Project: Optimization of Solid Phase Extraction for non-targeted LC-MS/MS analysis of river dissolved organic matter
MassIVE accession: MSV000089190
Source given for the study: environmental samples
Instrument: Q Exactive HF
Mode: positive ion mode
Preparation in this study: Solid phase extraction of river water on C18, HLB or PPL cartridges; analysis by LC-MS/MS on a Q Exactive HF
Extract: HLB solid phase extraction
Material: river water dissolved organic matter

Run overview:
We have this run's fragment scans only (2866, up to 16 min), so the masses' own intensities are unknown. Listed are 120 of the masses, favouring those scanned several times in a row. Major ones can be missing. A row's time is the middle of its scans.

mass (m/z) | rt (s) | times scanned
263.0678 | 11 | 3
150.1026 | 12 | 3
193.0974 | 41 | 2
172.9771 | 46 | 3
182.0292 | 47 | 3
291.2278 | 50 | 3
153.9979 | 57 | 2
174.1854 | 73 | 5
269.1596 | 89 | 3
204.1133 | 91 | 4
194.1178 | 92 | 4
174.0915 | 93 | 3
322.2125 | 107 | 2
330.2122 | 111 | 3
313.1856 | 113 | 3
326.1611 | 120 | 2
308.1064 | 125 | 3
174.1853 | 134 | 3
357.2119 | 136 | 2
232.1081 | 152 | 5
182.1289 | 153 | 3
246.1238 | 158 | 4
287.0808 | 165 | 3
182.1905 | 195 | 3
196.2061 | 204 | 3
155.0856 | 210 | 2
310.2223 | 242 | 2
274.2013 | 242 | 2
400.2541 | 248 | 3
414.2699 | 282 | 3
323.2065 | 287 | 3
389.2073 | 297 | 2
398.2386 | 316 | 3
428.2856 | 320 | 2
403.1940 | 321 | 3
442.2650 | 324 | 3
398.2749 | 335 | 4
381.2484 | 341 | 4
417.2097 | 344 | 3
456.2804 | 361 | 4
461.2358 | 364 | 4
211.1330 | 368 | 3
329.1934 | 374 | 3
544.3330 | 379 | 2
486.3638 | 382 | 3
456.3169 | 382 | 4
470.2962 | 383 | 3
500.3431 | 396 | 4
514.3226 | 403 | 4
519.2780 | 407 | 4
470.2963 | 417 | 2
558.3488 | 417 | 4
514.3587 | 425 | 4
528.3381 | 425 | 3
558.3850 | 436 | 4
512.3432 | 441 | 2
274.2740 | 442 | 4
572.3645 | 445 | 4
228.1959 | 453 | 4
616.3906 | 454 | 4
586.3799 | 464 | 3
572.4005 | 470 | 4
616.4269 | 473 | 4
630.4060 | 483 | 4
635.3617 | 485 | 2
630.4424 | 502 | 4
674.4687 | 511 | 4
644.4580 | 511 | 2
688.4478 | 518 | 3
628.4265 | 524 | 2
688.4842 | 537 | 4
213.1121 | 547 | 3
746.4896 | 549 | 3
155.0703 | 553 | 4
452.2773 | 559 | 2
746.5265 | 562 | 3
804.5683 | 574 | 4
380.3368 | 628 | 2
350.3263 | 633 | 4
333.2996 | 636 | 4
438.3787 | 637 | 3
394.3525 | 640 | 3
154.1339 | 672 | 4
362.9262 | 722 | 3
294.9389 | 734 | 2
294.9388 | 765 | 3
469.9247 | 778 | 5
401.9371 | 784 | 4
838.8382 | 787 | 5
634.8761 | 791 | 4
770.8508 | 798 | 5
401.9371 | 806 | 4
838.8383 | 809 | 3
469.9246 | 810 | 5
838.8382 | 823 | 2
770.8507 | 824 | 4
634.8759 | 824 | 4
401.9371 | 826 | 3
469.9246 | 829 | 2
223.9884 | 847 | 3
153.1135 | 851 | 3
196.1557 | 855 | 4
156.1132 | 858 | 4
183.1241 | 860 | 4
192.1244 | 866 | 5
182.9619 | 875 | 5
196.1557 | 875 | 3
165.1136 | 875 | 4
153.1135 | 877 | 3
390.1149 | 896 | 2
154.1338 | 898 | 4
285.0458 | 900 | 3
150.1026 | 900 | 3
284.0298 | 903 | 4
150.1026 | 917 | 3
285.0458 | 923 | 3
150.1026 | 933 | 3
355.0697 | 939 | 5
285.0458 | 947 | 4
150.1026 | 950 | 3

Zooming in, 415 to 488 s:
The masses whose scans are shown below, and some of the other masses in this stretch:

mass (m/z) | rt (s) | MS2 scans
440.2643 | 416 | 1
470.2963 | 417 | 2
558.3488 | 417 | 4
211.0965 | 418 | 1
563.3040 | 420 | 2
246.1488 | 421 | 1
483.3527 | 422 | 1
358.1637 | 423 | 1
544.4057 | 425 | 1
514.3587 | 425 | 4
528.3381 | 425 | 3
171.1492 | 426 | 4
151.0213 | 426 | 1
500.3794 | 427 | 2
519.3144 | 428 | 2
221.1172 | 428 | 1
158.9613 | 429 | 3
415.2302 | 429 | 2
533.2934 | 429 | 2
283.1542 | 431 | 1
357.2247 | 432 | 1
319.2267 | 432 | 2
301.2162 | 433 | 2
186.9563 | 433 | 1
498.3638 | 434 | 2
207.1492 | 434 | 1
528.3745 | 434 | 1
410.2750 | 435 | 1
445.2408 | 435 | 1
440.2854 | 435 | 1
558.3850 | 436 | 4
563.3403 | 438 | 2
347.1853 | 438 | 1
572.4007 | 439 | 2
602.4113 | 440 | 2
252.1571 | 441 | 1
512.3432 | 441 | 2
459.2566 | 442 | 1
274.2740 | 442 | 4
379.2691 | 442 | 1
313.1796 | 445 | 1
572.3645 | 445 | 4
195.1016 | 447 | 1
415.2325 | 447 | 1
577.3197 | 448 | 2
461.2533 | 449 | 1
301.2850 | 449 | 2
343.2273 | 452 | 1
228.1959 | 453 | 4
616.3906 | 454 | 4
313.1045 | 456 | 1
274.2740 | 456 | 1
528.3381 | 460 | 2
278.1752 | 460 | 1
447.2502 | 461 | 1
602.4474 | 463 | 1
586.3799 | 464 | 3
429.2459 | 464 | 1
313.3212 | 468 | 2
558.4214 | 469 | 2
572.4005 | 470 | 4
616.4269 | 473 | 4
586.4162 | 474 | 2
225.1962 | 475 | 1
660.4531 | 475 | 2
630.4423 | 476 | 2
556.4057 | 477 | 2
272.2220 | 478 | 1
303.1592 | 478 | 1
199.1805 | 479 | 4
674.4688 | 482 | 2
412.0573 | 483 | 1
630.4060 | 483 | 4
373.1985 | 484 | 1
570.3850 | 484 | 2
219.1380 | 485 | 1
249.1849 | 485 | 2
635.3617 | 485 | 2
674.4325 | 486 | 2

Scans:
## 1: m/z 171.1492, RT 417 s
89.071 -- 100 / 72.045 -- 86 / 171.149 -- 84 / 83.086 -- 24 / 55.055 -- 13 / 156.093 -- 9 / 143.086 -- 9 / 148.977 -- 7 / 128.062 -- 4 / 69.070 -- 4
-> Likely formula C9H18N2O ([M+H]+, ion C9H19N2O+). (p = 0.89).
Chance of each structure for C9H18N2O [M+H]+:
3-Cyclohexyl-1,1-dimethylurea, CN(C)C(=O)NC1CCCCC1, p=23%
something else, p=77%
Assigned peaks:
m/z 171.149 C9H19N2O+ (precursor)
m/z 89.071 C3H9N2O+ loss of C6H10
m/z 83.086 C6H11+ loss of C3H8N2O
m/z 72.045 C3H6NO+ loss of C6H13N
m/z 55.055 C4H7+ loss of C5H12N2O

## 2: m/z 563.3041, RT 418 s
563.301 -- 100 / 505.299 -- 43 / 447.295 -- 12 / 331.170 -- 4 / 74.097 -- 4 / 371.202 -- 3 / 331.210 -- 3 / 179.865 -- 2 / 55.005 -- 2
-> Likely formula C25H48O12 ([M+Na]+, ion C25H48NaO12+). Another ion of the same compound would help confirm this. (p = 0.84).
Assigned peaks:
m/z 563.301 C25H48NaO12+ (precursor)
m/z 505.299 C23H46NaO10+ loss of C2H2O2
m/z 331.210 C15H32NaO6+

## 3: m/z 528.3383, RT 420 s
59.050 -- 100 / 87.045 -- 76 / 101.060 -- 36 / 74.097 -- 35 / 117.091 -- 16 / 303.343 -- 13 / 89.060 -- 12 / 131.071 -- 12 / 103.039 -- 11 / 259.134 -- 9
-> Ion formula probably C24H50NO11+. (p = 0.83).
Assigned peaks:
m/z 259.134 C16H19O3+
m/z 131.071 C6H11O3+
m/z 117.091 C6H13O2+
m/z 103.039 C4H7O3+
m/z 101.060 C5H9O2+
m/z 89.060 C4H9O2+
m/z 87.045 C4H7O2+
m/z 59.050 C3H7O+

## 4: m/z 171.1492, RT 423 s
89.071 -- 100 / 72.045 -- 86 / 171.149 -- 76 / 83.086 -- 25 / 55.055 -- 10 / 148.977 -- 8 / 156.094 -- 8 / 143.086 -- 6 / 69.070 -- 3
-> Likely formula C9H18N2O ([M+H]+, ion C9H19N2O+). (p = 0.90).
Chance of each structure for C9H18N2O [M+H]+:
3-Cyclohexyl-1,1-dimethylurea, CN(C)C(=O)NC1CCCCC1, p=24%
something else, p=76%
Assigned peaks:
m/z 171.149 C9H19N2O+ (precursor)
m/z 89.071 C3H9N2O+ loss of C6H10
m/z 83.086 C6H11+ loss of C3H8N2O
m/z 72.045 C3H6NO+ loss of C6H13N
m/z 55.055 C4H7+ loss of C5H12N2O

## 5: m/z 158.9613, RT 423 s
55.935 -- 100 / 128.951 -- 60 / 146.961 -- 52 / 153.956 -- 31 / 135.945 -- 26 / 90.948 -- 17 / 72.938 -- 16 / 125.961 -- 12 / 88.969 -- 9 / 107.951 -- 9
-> Likely salt cluster ion. (p = 0.80)

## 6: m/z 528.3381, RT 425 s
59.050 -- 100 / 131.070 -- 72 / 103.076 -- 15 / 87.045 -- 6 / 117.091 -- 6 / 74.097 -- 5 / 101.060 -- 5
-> Likely formula C24H46O11 ([M+NH4]+, ion C24H50NO11+). (p = 0.88).
Assigned peaks:
m/z 131.070 C6H11O3+
m/z 117.091 C6H13O2+
m/z 103.076 C5H11O2+
m/z 101.060 C5H9O2+
m/z 87.045 C4H7O2+
m/z 59.050 C3H7O+

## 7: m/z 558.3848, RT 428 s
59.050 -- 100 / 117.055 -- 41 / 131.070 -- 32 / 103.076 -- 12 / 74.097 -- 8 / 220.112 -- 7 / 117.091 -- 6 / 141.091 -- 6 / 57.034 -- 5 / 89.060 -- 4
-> Likely formula C26H52O11 ([M+NH4]+, ion C26H56NO11+). (p = 0.85).
Chance of each structure for C26H52O11 [M+NH4]+:
CC(O)COC(C)COC(C)COC(C)COC(C)COC(C)COC(C)COC(C)COCC(=O)O (in silico), p=11%
CC(CO)OCC(C)OCC(C)OCC(C)OCC(C)OCC(C)OCC(C)OCC(C)OCC(=O)O (in silico), p=3%
something else, p=86%
Assigned peaks:
m/z 220.112 C16H14N+
m/z 141.091 C8H13O2+
m/z 131.070 C6H11O3+
m/z 117.091 C6H13O2+
m/z 117.055 C5H9O3+
m/z 103.076 C5H11O2+
m/z 89.060 C4H9O2+
m/z 59.050 C3H7O+
m/z 57.034 C3H5O+

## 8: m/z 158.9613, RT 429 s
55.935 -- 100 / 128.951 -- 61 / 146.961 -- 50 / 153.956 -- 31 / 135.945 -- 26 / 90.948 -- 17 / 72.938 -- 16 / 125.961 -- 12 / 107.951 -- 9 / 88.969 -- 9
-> Likely salt cluster ion. (p = 0.80)

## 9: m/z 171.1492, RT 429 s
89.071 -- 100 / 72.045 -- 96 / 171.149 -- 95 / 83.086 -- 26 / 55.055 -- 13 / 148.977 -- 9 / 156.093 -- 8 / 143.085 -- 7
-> Likely formula C9H18N2O ([M+H]+, ion C9H19N2O+). (p = 0.90).
Chance of each structure for C9H18N2O [M+H]+:
3-Cyclohexyl-1,1-dimethylurea, CN(C)C(=O)NC1CCCCC1, p=24%
something else, p=76%
Assigned peaks:
m/z 171.149 C9H19N2O+ (precursor)
m/z 89.071 C3H9N2O+ loss of C6H10
m/z 83.086 C6H11+ loss of C3H8N2O
m/z 72.045 C3H6NO+ loss of C6H13N
m/z 55.055 C4H7+ loss of C5H12N2O

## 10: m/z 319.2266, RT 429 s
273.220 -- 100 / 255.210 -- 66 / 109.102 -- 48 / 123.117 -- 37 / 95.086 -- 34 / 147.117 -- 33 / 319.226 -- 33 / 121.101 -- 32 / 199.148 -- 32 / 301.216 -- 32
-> Likely formula C20H30O3 ([M+H]+, ion C20H31O3+). (p = 0.78). Likely class: Prenol lipids.
Chance of each structure:
Isosteviol, CC12CCC3C(CCC4C(C)(C(=O)O)CCCC34C)(CC1=O)C2 as [M+H]+, p=12%
Steviol, C=C1CC23CCC4C(C)(C(=O)O)CCCC4(C)C2CCC1(O)C3 as [M+H]+, p=9%
C=C1CCC2C(C)(C(=O)O)CCCC2(C)C1CCC(=CCO)CO as [M+H-H2O]+, p=7%
CC(C)C1=CC2(O)CCC3C(C)(C)CCCC34C(=O)OC24CC1 as [M+H]+, p=5%
something else, p=67%
Assigned peaks:
m/z 319.226 C20H31O3+ (precursor)
m/z 301.216 C20H29O2+ loss of H2O
m/z 255.210 C19H27+ loss of CH2O2 + H2O
m/z 199.148 C15H19+ loss of C5H12O3
m/z 147.117 C11H15+ loss of C9H16O3
m/z 123.117 C9H15+ loss of C11H16O3
m/z 121.101 C9H13+ loss of C11H18O3
m/z 109.102 C8H13+
m/z 95.086 C7H11+

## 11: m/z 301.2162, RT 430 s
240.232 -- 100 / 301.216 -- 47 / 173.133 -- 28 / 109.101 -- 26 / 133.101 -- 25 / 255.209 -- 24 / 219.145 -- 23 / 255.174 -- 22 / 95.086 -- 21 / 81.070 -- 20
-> Appears at about the same time as scan 10, and the two masses fit one molecule, C20H30O3, as [M+H]+ there and [M+H-H2O]+ here. That would make the ion C20H29O2+.
Chance of each structure:
dehydroabietic acid, CC(C)c1ccc2c(c1)CCC1C(C)(C(=O)O)CCCC21C as [M+H]+, p=42%
CC(C)(O)c1ccc2c(c1)CCC1C(C)(C=O)CCCC21C as [M+H]+, p=11%
CC(C)c1ccc2c(c1)C(O)CC1C(C)(C=O)CCCC21C as [M+H]+, p=6%
12-Hydroxyabietic acid, CC(C)C1=CC2=CCC3C(C)(C(=O)O)CCCC3(C)C2CC1O as [M+H-H2O]+, p=6%
Grandiflorenic acid, C=C1CC23CCC4C(C)(C(=O)O)CCCC4(C)C2=CCC1C3 as [M+H]+, p=4%
something else, p=31%
Assigned peaks:
m/z 301.216 C20H29O2+ (precursor)
m/z 173.133 C13H17+ loss of C7H12O2
m/z 133.101 C10H13+ loss of C10H16O2
m/z 109.101 C8H13+ loss of C12H16O2
m/z 95.086 C7H11+
m/z 81.070 C6H9+

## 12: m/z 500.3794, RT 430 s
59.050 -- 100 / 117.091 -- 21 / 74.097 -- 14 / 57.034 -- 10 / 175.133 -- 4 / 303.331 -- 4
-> [M+NH4]+ of C24H50O9; best candidate, uncertain: PPG (8), CC(O)COC(C)COC(C)COC(C)COC(C)COC(C)COC(C)COC(C)CO. (p = 0.62). Likely class: Organooxygen compounds.
Chance of each structure for C24H50O9 [M+NH4]+:
PPG (8), CC(O)COC(C)COC(C)COC(C)COC(C)COC(C)COC(C)COC(C)CO, p=62%
CC(O)COC(C)COC(C)COC(C)COCC(C)OCC(C)OCC(C)OCC(C)O, p=8%
something else, p=30%
Assigned peaks:
m/z 175.133 C9H19O3+
m/z 117.091 C6H13O2+
m/z 59.050 C3H7O+
m/z 57.034 C3H5O+

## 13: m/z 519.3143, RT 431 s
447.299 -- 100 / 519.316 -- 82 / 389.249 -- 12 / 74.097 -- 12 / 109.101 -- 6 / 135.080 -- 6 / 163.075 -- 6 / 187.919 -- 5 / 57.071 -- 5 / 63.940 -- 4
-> Ion formula C24H48NaO10+; adduct and structure open. Another ion of the same compound would help confirm this.

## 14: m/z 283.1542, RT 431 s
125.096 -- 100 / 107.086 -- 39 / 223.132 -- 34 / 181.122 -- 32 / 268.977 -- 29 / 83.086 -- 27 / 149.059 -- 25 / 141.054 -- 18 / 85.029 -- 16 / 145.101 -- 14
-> Likely formula C15H22O5 ([M+H]+, ion C15H23O5+). (p = 0.86).
Assigned peaks:
m/z 223.132 C13H19O3+ loss of C2H4O2
m/z 181.122 C11H17O2+ loss of C4H6O3
m/z 149.059 C9H9O2+ loss of C6H14O3
m/z 145.101 C11H13+ loss of C4H10O5
m/z 141.054 C7H9O3+ loss of C8H14O2
m/z 125.096 C8H13O+ loss of C7H10O4
m/z 107.086 C8H11+ loss of C7H12O5
m/z 85.029 C4H5O2+ loss of C11H18O3
m/z 83.086 C6H11+

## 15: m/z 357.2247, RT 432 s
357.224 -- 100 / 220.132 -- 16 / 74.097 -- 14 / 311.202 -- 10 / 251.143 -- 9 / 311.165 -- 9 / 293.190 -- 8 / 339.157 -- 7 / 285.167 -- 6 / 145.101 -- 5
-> Small ions: 74.097 C4H12N+.

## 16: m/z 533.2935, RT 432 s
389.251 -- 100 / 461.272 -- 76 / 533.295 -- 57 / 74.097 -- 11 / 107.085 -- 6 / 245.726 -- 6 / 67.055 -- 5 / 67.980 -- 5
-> Appears at about the same time as scan 6, and the two masses fit one molecule, C24H46O11, as [M+NH4]+ there and [M+Na]+ here. The ion is then C24H46NaO11+.
Assigned peaks:
m/z 533.295 C24H46NaO11+ (precursor)
m/z 461.272 C21H42NaO9+ loss of C3H4O2
m/z 389.251 C18H38NaO7+ loss of C6H8O4
m/z 107.085 C8H11+
m/z 67.055 C5H7+

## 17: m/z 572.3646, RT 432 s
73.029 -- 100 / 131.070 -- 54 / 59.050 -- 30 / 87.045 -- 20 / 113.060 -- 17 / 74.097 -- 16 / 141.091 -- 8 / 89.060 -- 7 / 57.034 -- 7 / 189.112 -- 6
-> Ion formula probably C26H54NO12+. (p = 0.68).
Assigned peaks:
m/z 189.112 C9H17O4+
m/z 141.091 C8H13O2+
m/z 131.070 C6H11O3+
m/z 113.060 C6H9O2+
m/z 89.060 C4H9O2+
m/z 87.045 C4H7O2+
m/z 73.029 C3H5O2+
m/z 59.050 C3H7O+
m/z 57.034 C3H5O+

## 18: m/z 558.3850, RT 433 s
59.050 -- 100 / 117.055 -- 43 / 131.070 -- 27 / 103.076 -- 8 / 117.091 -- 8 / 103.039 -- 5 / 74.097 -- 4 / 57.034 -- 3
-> Likely formula C26H52O11 ([M+NH4]+, ion C26H56NO11+). (p = 0.86).
Chance of each structure for C26H52O11 [M+NH4]+:
CC(O)COC(C)COC(C)COC(C)COC(C)COC(C)COC(C)COC(C)COCC(=O)O (in silico), p=11%
CC(CO)OCC(C)OCC(C)OCC(C)OCC(C)OCC(C)OCC(C)OCC(C)OCC(=O)O (in silico), p=3%
something else, p=86%
Assigned peaks:
m/z 131.070 C6H11O3+
m/z 117.091 C6H13O2+
m/z 117.055 C5H9O3+
m/z 103.076 C5H11O2+
m/z 103.039 C4H7O3+
m/z 59.050 C3H7O+

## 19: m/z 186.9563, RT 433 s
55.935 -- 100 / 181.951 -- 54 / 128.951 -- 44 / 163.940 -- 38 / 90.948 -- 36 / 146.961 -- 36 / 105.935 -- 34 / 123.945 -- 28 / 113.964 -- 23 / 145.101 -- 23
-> Likely inorganic or metal-containing ion. (p = 0.80)

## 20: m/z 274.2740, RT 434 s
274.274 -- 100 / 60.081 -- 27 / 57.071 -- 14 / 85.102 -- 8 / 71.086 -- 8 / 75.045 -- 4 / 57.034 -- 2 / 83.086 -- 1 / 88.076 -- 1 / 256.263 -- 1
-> [M]+ of C16H36NO2; a weak lead is (3-decoxy-2-hydroxypropyl)-trimethylazanium, CCCCCCCCCCOCC(O)C[N+](C)(C)C or something close to it. (p = 0.54).
Assigned peaks:
m/z 274.274 C16H36NO2+ (precursor)
m/z 88.076 C4H10NO+ loss of C12H26O
m/z 85.102 C6H13+ loss of C10H23NO2
m/z 83.086 C6H11+
m/z 75.045 C3H7O2+ loss of C13H29N
m/z 71.086 C5H11+
m/z 60.081 C3H10N+
m/z 57.071 C4H9+
m/z 57.034 C3H5O+

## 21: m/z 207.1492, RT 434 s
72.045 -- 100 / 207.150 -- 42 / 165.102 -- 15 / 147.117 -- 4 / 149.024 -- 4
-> Likely Isoproturon, CC(C)c1ccc(NC(=O)N(C)C)cc1 (C12H18N2O, [M+H]+). (p = 0.87). Likely class: Benzene and substituted derivatives.
Chance of each structure for C12H18N2O [M+H]+:
Isoproturon, CC(C)c1ccc(NC(=O)N(C)C)cc1, p=87%
something else, p=13%
Assigned peaks:
m/z 207.150 C12H19N2O+ (precursor)
m/z 165.102 C9H13N2O+ loss of C3H6
m/z 72.045 C3H6NO+ loss of C9H13N

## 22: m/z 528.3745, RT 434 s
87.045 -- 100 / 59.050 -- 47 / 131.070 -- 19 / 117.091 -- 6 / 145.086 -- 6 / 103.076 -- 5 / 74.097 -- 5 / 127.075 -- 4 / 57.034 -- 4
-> Likely formula C25H50O10 ([M+NH4]+, ion C25H54NO10+). (p = 0.86).
Assigned peaks:
m/z 145.086 C7H13O3+
m/z 131.070 C6H11O3+
m/z 117.091 C6H13O2+
m/z 103.076 C5H11O2+
m/z 87.045 C4H7O2+
m/z 59.050 C3H7O+

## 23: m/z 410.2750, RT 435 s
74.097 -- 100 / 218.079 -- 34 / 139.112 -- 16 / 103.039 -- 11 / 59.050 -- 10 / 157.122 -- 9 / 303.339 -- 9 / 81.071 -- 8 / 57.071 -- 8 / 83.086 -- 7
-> Small ions: 157.122 C9H17O2+, 139.112 C9H15O+, 103.039 C4H7O3+, 83.086 C6H11+.

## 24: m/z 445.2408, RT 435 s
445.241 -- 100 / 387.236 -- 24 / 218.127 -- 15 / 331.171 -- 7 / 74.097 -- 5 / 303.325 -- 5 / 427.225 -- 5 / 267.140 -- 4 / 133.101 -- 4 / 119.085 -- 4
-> Small ions: 119.085 C9H11+, 74.097 C4H12N+.

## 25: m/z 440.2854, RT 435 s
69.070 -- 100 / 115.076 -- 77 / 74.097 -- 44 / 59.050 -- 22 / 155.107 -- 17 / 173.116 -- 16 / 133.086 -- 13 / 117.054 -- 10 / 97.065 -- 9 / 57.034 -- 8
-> Small ions: 155.107 C9H15O2+, 115.076 C6H11O2+, 97.065 C6H9O+, 74.097 C4H12N+.

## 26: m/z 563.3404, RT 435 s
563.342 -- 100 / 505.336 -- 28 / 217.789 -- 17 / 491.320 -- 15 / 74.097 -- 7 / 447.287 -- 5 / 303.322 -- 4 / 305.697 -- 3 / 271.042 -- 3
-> Appears at about the same time as scan 7, and together they fit one molecule, C26H52O11, as [M+NH4]+ there and [M+Na]+ here. So this ion is probably C26H52NaO11+.
Assigned peaks:
m/z 563.342 C26H52NaO11+ (precursor)
m/z 505.336 C24H50NaO9+ loss of C2H2O2
m/z 491.320 C23H48NaO9+ loss of C3H4O2

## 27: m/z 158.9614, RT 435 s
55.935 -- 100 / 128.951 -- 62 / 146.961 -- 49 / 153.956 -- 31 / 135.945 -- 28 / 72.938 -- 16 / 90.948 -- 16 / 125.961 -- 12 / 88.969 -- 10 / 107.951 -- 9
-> Likely salt cluster ion. (p = 0.80)

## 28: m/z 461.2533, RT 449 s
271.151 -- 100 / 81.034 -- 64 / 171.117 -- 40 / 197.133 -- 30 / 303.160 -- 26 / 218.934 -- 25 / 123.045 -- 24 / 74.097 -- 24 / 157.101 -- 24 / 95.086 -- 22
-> Likely formula C26H36O7 ([M+H]+, ion C26H37O7+). (p = 0.85).
Assigned peaks:
m/z 303.160 C18H23O4+ loss of C8H14O3
m/z 197.133 C15H17+
m/z 171.117 C13H15+
m/z 157.101 C12H13+
m/z 123.045 C7H7O2+
m/z 95.086 C7H11+
m/z 81.034 C5H5O+

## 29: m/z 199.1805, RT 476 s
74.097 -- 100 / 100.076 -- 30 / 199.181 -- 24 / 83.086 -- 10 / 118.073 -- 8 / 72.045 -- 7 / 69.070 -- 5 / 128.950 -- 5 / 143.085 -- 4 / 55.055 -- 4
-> Likely formula C11H22N2O ([M+H]+, ion C11H23N2O+). (p = 0.93). Likely class: Organic carbonic acids and derivatives.
Chance of each structure for C11H22N2O [M+H]+:
3-cyclohexyl-1,1-diethylurea, CCN(CC)C(=O)NC1CCCCC1, p=20%
something else, p=80%
Assigned peaks:
m/z 199.181 C11H23N2O+ (precursor)
m/z 100.076 C5H10NO+ loss of C6H13N
m/z 83.086 C6H11+ loss of C5H12N2O
m/z 74.097 C4H12N+ loss of C7H11NO
m/z 72.045 C3H6NO+ loss of C8H17N
m/z 69.070 C5H9+ loss of C6H14N2O
m/z 55.055 C4H7+ loss of C7H16N2O

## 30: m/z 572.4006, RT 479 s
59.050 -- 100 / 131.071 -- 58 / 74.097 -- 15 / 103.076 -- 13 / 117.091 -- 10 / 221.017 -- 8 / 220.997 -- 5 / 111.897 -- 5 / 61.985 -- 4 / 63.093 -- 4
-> Likely formula C27H54O11 ([M+NH4]+, ion C27H58NO11+). (p = 0.96).
Chance of each structure for C27H54O11 [M+NH4]+:
CC(O)COC(C)COC(C)COC(C)COC(C)COC(C)COC(C)COC(C)COC(C)C(=O)O (in silico), p=10%
CC(O)COC(C)COC(C)COC(C)C(=O)OC(C)COC(C)COC(C)COC(C)COC(C)CO, p=8%
CC(O)COC(C)COC(C)COC(C)COC(C)COC(C)COC(C)COC(C)COCCC(=O)O, p=7%
something else, p=75%
Assigned peaks:
m/z 131.071 C6H11O3+
m/z 117.091 C6H13O2+
m/z 103.076 C5H11O2+
m/z 59.050 C3H7O+

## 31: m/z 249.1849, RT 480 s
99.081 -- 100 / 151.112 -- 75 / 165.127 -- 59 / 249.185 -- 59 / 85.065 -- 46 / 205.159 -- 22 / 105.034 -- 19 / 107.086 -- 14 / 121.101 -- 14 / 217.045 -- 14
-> Ion formula C16H25O2+; adduct and structure open. (p = 0.99).
Assigned peaks:
m/z 249.185 C16H25O2+ (precursor)
m/z 205.159 C14H21O+ loss of C2H4O
m/z 165.127 C11H17O+ loss of C5H8O
m/z 151.112 C10H15O+ loss of C6H10O
m/z 121.101 C9H13+ loss of C7H12O2
m/z 107.086 C8H11+ loss of C8H14O2
m/z 105.034 C7H5O+ loss of C9H20O
m/z 99.081 C6H11O+ loss of C10H14O
m/z 85.065 C5H9O+ loss of C11H16O

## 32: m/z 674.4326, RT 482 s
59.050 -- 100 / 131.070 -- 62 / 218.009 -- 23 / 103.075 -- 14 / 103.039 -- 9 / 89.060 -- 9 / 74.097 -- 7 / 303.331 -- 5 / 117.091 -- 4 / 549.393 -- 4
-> Ion formula C31H64NO14+; adduct and structure open. (p = 0.91).
Assigned peaks:
m/z 131.070 C6H11O3+
m/z 117.091 C6H13O2+
m/z 103.075 C5H11O2+
m/z 103.039 C4H7O3+
m/z 89.060 C4H9O2+
m/z 59.050 C3H7O+

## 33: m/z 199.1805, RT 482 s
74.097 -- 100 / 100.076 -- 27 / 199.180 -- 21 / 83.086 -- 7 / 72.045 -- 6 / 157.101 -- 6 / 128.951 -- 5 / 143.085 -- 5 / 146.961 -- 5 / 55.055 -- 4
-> Likely formula C11H22N2O ([M+H]+, ion C11H23N2O+). (p = 0.95). Likely class: Organic carbonic acids and derivatives.
Chance of each structure for C11H22N2O [M+H]+:
3-cyclohexyl-1,1-diethylurea, CCN(CC)C(=O)NC1CCCCC1, p=20%
something else, p=80%
Assigned peaks:
m/z 199.180 C11H23N2O+ (precursor)
m/z 100.076 C5H10NO+ loss of C6H13N
m/z 83.086 C6H11+ loss of C5H12N2O
m/z 74.097 C4H12N+ loss of C7H11NO
m/z 72.045 C3H6NO+ loss of C8H17N

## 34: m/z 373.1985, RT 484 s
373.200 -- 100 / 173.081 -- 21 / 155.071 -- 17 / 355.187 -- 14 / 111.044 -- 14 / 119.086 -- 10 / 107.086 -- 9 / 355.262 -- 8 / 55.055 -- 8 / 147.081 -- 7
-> Ion formula probably C20H30NaO5+. (p = 0.79).
Assigned peaks:
m/z 373.200 C20H30NaO5+ (precursor)
m/z 355.187 C20H28NaO4+ loss of H2O
m/z 173.081 C8H13O4+
m/z 155.071 C8H11O3+
m/z 147.081 C10H11O+
m/z 119.086 C9H11+
m/z 111.044 C6H7O2+
m/z 107.086 C8H11+
m/z 55.055 C4H7+

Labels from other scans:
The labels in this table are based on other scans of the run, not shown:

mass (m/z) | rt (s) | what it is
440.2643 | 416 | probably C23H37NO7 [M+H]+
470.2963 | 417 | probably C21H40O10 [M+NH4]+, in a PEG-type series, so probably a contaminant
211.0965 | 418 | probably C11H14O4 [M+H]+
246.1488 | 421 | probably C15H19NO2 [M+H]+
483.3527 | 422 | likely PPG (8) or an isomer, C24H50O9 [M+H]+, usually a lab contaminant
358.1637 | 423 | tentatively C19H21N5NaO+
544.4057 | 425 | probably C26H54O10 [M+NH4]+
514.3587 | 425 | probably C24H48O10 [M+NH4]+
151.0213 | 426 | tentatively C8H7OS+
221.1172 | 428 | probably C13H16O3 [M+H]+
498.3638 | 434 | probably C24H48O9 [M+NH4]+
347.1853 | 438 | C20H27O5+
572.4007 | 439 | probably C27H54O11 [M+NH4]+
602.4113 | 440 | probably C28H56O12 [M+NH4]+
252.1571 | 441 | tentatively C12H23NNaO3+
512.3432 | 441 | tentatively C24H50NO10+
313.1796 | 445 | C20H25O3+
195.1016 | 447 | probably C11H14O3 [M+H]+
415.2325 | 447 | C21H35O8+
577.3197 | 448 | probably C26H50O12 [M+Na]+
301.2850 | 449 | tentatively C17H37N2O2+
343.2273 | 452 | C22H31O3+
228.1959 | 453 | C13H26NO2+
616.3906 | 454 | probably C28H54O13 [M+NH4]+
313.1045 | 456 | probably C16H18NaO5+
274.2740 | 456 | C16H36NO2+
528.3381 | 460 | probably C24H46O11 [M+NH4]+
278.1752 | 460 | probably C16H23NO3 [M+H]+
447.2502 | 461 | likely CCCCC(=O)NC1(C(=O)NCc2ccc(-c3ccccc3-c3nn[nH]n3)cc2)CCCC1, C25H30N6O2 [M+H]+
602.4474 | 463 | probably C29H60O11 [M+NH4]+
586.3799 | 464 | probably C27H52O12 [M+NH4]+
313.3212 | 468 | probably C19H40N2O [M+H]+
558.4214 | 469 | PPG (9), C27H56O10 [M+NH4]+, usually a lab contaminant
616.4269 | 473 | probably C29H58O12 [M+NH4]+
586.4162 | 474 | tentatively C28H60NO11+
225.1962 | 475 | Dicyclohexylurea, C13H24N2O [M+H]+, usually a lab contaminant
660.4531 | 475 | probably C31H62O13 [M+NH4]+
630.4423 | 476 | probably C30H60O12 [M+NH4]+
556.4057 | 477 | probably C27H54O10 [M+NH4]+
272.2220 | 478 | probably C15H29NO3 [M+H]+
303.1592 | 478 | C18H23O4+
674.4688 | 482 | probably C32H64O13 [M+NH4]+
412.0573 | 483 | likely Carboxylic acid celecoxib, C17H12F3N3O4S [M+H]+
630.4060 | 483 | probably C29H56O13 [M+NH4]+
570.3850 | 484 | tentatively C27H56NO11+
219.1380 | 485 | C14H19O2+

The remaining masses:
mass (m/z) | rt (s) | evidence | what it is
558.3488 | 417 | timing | probably [M+NH4]+ of the molecule that gives 563.3040 (C25H48O12)
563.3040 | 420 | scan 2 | probably C25H48O12 [M+Na]+
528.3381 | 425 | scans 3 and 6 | probably C24H46O11 [M+NH4]+
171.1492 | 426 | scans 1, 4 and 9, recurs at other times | probably C9H18N2O [M+H]+ (perhaps background, or a peak's tail)
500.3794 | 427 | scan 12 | tentatively PPG (8), C24H50O9 [M+NH4]+, usually a lab contaminant
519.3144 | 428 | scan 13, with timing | probably [M+Na]+ of the molecule that gives 514.3587 (C24H48O10)
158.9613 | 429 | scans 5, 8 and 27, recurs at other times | probably a salt cluster ion (perhaps background, or a peak's tail)
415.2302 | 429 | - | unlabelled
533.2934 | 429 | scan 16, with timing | probably [M+Na]+ of the molecule that gives 528.3381 (C24H46O11)
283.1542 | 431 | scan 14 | probably C15H22O5 [M+H]+
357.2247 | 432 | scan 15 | unlabelled
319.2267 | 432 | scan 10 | probably C20H30O3 [M+H]+
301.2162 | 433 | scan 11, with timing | probably [M+H-H2O]+ of the molecule that gives 319.2267 (C20H30O3)
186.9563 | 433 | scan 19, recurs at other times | probably an inorganic or metal-containing ion (perhaps background, or a peak's tail)
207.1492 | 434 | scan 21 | likely Isoproturon, C12H18N2O [M+H]+
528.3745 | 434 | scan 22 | probably C25H50O10 [M+NH4]+
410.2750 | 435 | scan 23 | unlabelled
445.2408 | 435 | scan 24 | unlabelled
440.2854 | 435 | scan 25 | unlabelled
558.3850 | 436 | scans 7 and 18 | probably C26H52O11 [M+NH4]+
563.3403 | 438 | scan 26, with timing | probably [M+Na]+ of the molecule that gives 558.3850 (C26H52O11)
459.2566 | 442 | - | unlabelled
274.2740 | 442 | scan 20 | tentatively (3-decoxy-2-hydroxypropyl)-trimethylazanium or an isomer, C16H36NO2 [M]+, usually a lab contaminant
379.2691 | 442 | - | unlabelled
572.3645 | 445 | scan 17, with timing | probably [M+NH4]+ of the molecule that gives 577.3197 (C26H50O12)
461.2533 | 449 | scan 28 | probably C26H36O7 [M+H]+
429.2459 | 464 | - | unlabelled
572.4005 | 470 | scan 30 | probably C27H54O11 [M+NH4]+
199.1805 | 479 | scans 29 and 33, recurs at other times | probably C11H22N2O [M+H]+ (perhaps background, or a peak's tail)
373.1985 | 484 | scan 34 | tentatively C20H30NaO5+
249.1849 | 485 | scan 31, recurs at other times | C16H25O2+ (perhaps background, or a peak's tail)
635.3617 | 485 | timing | probably [M+Na]+ of the molecule that gives 630.4060 (C29H56O13)
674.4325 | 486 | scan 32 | C31H64NO14+

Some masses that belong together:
- At 420 s, 2 masses probably come from one molecule, C25H48O12: 563.3040 [M+Na]+ and 558.3488 [M+NH4]+.
- At 425 s, 2 masses probably come from one molecule, C24H48O10: 514.3587 [M+NH4]+ and 519.3144 [M+Na]+.
- At 425 s, 2 masses probably come from one molecule, C24H46O11: 528.3381 [M+NH4]+ and 533.2934 [M+Na]+.
- At 432 s, 2 masses probably come from one molecule, C20H30O3: 319.2267 [M+H]+ and 301.2162 [M+H-H2O]+.
- At 436 s, 2 masses probably come from one molecule, C26H52O11: 558.3850 [M+NH4]+ and 563.3403 [M+Na]+.
- At 448 s, 2 masses probably come from one molecule, C26H50O12: 577.3197 [M+Na]+ and 572.3645 [M+NH4]+.
- At 483 s, 2 masses probably come from one molecule, C29H56O13: 630.4060 [M+NH4]+ and 635.3617 [M+Na]+.